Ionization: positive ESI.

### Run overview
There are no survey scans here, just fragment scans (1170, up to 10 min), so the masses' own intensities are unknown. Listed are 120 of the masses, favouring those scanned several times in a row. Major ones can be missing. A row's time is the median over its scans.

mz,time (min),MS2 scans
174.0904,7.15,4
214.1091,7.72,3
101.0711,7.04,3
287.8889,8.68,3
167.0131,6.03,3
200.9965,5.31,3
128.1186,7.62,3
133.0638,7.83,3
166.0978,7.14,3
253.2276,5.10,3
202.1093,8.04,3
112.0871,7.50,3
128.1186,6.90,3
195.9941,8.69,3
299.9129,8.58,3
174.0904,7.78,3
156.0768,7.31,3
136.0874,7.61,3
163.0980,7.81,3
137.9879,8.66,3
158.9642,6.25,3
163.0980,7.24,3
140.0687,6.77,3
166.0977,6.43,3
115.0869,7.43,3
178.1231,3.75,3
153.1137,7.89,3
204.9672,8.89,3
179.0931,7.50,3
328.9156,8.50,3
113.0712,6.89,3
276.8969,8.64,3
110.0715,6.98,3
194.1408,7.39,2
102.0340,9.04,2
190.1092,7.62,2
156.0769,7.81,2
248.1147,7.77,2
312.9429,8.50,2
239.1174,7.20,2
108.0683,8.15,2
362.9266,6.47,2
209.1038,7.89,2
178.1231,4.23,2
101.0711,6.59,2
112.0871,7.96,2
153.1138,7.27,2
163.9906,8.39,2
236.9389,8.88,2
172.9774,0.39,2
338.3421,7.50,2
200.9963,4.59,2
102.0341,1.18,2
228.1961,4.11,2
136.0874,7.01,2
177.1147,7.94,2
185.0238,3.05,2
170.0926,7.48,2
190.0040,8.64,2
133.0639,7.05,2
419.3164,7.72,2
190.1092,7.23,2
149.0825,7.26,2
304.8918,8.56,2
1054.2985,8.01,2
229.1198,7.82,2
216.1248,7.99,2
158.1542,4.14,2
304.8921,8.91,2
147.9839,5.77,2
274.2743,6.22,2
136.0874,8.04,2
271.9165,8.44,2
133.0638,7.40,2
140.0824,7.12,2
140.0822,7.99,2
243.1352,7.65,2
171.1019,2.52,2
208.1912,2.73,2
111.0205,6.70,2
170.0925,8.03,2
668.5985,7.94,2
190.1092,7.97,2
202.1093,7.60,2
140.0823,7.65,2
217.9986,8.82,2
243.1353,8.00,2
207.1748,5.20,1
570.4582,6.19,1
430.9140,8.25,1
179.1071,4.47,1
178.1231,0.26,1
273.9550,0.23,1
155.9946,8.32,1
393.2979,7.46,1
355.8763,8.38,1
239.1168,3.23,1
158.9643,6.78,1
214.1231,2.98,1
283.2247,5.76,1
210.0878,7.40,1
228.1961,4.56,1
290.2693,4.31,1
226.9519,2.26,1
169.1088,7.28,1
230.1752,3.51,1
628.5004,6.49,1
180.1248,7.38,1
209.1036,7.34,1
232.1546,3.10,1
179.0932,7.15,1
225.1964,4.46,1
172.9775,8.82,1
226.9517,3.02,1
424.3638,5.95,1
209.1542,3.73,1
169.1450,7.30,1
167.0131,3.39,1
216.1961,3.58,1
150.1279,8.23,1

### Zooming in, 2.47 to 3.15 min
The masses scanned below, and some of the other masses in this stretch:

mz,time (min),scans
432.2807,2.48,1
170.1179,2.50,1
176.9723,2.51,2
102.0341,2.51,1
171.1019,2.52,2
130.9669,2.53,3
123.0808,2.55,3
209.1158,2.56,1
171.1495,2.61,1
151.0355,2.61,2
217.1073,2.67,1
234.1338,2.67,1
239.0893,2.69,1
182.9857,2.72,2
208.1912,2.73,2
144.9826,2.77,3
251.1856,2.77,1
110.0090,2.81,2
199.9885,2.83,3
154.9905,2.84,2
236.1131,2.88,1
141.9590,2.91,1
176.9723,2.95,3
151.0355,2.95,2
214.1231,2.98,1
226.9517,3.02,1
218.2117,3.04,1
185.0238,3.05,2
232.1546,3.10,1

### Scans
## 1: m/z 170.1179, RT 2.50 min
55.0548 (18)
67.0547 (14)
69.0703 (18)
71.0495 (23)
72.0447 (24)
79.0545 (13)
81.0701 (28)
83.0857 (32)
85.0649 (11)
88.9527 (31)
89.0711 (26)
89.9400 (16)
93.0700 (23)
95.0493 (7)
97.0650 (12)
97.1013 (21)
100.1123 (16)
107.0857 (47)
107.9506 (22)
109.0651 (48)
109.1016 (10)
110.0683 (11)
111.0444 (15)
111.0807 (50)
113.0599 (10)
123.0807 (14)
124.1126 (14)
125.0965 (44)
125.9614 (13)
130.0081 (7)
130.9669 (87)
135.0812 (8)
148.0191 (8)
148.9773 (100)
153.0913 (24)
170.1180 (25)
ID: Tentative composition C9H16NO2+.
Peak assignments: 55.0548 C4H7+ | 67.0547 C5H7+ | 69.0703 C5H9+ | 71.0495 C4H7O+ (loss of C5H9NO) | 72.0447 C3H6NO+ (loss of C6H10O) | 79.0545 C6H7+ (loss of C3H9NO2) | 81.0701 C6H9+ (loss of C3H7NO2) | 83.0857 C6H11+ (loss of C3H5NO2) | 85.0649 C5H9O+ (loss of C4H7NO) | 93.0700 C7H9+ (loss of C2H7NO2) | 95.0493 C6H7O+ (loss of C3H9NO) | 97.0650 C6H9O+ (loss of C3H7NO) | 97.1013 C7H13+ (loss of C2H3NO2) | 100.1123 C6H14N+ (loss of C3H2O2) | 107.0857 C8H11+ (loss of CH5NO2) | 109.0651 C7H9O+ (loss of C2H7NO) | 109.1016 C8H13+ (loss of CH3NO2) | 111.0444 C6H7O2+ (loss of C3H9N) | 111.0807 C7H11O+ (loss of C2H5NO) | 113.0599 C6H9O2+ (loss of C3H7N) | 123.0807 C8H11O+ (loss of CH5NO) | 124.1126 C8H14N+ (loss of CH2O2) | 125.0965 C8H13O+ (loss of CH3NO) | 135.0812 C9H11O+ (loss of H2O + NH3) | 153.0913 C9H13O2+ (loss of NH3) | 170.1180 precursor

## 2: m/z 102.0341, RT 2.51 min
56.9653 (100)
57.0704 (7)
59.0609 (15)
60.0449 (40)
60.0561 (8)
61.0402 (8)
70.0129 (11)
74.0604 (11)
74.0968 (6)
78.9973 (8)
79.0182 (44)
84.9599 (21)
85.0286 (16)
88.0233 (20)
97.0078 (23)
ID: No annotation.

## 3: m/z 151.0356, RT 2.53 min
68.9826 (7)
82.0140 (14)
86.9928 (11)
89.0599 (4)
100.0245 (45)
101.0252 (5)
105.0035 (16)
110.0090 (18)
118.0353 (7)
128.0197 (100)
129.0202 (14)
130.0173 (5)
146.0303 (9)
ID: Probably not a sample metabolite as such: magnesium adduct ion, MgC5H7N2O2+.

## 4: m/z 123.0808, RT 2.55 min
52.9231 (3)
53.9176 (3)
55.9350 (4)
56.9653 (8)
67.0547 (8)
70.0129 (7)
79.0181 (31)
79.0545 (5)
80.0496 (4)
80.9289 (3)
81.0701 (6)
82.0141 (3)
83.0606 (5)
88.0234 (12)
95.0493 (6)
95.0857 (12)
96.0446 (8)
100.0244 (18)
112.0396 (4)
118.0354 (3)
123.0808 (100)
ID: C8H11O+; most likely C8H10O as [M+H]+. No structure assigned.

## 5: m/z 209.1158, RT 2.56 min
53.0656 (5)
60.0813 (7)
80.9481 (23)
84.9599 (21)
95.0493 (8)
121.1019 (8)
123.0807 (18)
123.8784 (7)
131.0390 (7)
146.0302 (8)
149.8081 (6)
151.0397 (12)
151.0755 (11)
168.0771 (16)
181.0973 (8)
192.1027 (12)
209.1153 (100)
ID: Fragments with one fitting formula: 168.0771 C7H10N3O2+, 123.0807 C8H11O+, 95.0493 C6H7O+, 60.0813 C3H10N+.

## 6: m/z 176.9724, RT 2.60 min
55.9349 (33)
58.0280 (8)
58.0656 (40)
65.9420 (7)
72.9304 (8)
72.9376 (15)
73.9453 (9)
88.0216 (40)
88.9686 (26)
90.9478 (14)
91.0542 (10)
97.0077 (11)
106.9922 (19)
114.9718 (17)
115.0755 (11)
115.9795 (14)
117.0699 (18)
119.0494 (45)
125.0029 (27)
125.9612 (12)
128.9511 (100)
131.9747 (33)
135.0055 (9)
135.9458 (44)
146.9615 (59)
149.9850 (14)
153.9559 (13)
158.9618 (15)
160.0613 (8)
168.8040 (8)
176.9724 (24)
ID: Likely inorganic or metal-containing ion.

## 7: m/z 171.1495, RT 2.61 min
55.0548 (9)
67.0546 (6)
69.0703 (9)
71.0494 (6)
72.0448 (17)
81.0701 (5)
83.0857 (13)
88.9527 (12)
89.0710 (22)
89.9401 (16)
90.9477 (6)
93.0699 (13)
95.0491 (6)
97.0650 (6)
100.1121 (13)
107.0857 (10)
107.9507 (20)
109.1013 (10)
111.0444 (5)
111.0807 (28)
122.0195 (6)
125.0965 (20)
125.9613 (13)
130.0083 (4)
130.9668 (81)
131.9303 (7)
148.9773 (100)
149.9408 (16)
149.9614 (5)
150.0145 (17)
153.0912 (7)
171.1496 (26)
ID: Tentative composition C9H19N2O+. Some main peaks are unassigned, so the spectrum may be mixed.

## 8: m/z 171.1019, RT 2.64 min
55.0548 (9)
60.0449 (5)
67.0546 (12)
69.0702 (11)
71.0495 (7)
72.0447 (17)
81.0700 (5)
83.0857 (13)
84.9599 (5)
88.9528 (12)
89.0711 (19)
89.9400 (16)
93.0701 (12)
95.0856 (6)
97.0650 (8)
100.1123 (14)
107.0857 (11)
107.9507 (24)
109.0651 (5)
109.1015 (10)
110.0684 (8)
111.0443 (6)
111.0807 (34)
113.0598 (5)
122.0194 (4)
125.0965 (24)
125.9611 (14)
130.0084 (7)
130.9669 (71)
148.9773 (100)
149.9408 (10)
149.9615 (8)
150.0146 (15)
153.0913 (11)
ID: C9H15O3+; most likely C9H14O3 as [M+H]+. No structure assigned. Some main peaks are unassigned, so the spectrum may be mixed.

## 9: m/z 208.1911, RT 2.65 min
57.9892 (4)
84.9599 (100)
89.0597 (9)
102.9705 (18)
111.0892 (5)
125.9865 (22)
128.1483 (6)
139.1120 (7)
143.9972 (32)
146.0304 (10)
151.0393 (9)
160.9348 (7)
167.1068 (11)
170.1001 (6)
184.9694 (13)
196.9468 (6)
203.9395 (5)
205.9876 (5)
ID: Tentative composition C10H26NO3+. This scan alone may not settle the call. Some main peaks are unassigned, so the spectrum may be mixed.

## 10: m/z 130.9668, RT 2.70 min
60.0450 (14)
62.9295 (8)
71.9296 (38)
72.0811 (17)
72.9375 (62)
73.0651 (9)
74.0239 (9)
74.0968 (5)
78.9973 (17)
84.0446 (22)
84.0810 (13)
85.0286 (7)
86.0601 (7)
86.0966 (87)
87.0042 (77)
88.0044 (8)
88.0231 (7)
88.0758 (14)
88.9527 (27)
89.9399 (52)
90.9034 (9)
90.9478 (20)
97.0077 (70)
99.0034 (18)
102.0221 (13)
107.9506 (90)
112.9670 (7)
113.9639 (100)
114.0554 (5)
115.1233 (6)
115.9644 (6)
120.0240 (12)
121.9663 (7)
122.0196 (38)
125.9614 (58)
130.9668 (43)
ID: Probably not a sample metabolite as such: iron adduct ion, FeC2H5NO2+.

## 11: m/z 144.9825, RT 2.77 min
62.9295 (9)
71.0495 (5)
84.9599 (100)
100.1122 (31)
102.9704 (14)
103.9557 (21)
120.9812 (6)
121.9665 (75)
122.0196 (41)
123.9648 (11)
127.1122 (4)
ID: Likely inorganic or metal-containing ion.

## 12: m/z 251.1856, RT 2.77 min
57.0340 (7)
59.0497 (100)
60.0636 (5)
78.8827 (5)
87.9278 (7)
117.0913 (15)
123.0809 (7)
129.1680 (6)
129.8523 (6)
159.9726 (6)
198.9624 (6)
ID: [M+H]+ of C12H26O5; best candidate, uncertain: Tetrapropylene glycol, CC(O)COC(C)COC(C)COC(C)CO.
Chance of each structure for C12H26O5 [M+H]+: Tetrapropylene glycol, CC(O)COC(C)COC(C)COC(C)CO 0.50 | CC(O)COCC(C)OC(C)COCC(C)O 0.07 | 1-[2-[2-(2-hydroxypropoxy)propoxy]propoxy]propan-2-ol, CC(O)COCC(C)OCC(C)OCC(C)O 0.06 | 3-[3-[3-(3-hydroxypropoxy)propoxy]propoxy]propan-1-ol, OCCCOCCCOCCCOCCCO 0.04 | none of these 0.33
Peak assignments: 57.0340 C3H5O+ | 59.0497 C3H7O+ | 117.0913 C6H13O2+ | 123.0809 C8H11O+

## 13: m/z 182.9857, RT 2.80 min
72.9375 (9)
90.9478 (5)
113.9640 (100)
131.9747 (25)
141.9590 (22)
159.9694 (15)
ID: Likely inorganic or metal-containing ion.

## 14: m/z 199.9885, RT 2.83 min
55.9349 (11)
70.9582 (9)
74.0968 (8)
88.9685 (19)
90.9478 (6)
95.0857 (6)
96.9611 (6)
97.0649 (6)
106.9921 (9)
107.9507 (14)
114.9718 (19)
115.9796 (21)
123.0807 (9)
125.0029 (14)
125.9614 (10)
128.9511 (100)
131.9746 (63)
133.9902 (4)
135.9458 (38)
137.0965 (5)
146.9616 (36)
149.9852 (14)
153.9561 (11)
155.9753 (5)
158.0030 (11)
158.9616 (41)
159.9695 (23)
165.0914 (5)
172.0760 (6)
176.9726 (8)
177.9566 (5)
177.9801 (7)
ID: Likely inorganic or metal-containing ion.

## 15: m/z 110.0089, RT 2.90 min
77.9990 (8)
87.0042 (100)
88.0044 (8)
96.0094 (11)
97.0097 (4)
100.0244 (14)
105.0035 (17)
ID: Probably not a sample metabolite as such: magnesium adduct ion, MgC3H4NO2+.

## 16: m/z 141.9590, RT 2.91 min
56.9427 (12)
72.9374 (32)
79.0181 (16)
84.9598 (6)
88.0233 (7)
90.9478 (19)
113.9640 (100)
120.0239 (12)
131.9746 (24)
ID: Likely inorganic or metal-containing ion.

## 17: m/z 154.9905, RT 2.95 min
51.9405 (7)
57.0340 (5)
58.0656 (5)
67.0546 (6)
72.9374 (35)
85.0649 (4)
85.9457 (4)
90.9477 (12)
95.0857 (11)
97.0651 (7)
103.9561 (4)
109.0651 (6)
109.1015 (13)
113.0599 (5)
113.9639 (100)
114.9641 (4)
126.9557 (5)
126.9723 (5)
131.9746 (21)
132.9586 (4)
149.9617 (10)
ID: Probably not a sample metabolite as such: iron adduct ion, FeC4H7N2O+.

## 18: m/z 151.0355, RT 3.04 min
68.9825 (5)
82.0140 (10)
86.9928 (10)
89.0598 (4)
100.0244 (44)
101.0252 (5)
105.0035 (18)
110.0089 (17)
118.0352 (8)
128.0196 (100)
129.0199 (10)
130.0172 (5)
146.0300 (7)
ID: Probably not a sample metabolite as such: magnesium adduct ion, MgC5H7N2O2+.

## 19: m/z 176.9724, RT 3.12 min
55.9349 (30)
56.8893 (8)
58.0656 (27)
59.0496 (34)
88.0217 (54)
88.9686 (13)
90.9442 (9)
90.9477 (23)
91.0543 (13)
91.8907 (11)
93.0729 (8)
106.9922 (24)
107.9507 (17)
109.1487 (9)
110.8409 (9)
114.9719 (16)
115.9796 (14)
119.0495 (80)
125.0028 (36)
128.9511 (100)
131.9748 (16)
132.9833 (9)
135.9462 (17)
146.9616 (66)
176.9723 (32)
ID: Probably not a sample metabolite as such: iron adduct ion, FeC3H7NO4+.

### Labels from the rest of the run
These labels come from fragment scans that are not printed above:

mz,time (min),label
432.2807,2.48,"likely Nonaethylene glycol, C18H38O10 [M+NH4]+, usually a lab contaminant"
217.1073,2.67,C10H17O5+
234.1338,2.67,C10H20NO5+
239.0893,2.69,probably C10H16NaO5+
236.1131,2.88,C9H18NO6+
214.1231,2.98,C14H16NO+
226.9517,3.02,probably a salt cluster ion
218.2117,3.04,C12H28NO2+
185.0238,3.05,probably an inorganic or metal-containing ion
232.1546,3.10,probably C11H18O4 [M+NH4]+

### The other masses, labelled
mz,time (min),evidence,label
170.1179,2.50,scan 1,tentatively C9H16NO2+
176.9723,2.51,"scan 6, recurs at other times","probably an inorganic or metal-containing ion (perhaps background, or a peak's tail)"
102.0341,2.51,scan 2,not assigned
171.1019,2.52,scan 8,probably C9H14O3 [M+H]+ (the spectrum may be mixed)
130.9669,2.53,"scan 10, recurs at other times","probably an iron adduct ion (perhaps background, or a peak's tail)"
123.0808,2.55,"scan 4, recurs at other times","probably C8H10O [M+H]+ (perhaps background, or a peak's tail)"
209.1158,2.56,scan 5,not assigned
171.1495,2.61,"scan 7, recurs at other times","tentatively C9H19N2O+ (the spectrum may be mixed) (perhaps background, or a peak's tail)"
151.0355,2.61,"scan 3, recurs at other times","probably a magnesium adduct ion (perhaps background, or a peak's tail)"
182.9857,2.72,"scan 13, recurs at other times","probably an inorganic or metal-containing ion (perhaps background, or a peak's tail)"
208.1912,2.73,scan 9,tentatively C10H26NO3+ (the spectrum may be mixed)
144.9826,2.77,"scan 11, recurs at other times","probably an inorganic or metal-containing ion (perhaps background, or a peak's tail)"
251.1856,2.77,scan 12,"tentatively Tetrapropylene glycol, C12H26O5 [M+H]+, usually a lab contaminant"
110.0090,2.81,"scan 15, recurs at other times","probably a magnesium adduct ion (perhaps background, or a peak's tail)"
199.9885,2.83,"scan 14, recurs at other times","probably an inorganic or metal-containing ion (perhaps background, or a peak's tail)"
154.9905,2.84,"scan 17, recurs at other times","probably an iron adduct ion (perhaps background, or a peak's tail)"
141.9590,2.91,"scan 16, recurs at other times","probably an inorganic or metal-containing ion (perhaps background, or a peak's tail)"
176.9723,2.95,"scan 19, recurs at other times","probably an iron adduct ion (perhaps background, or a peak's tail)"
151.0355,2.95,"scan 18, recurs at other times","probably a magnesium adduct ion (perhaps background, or a peak's tail)"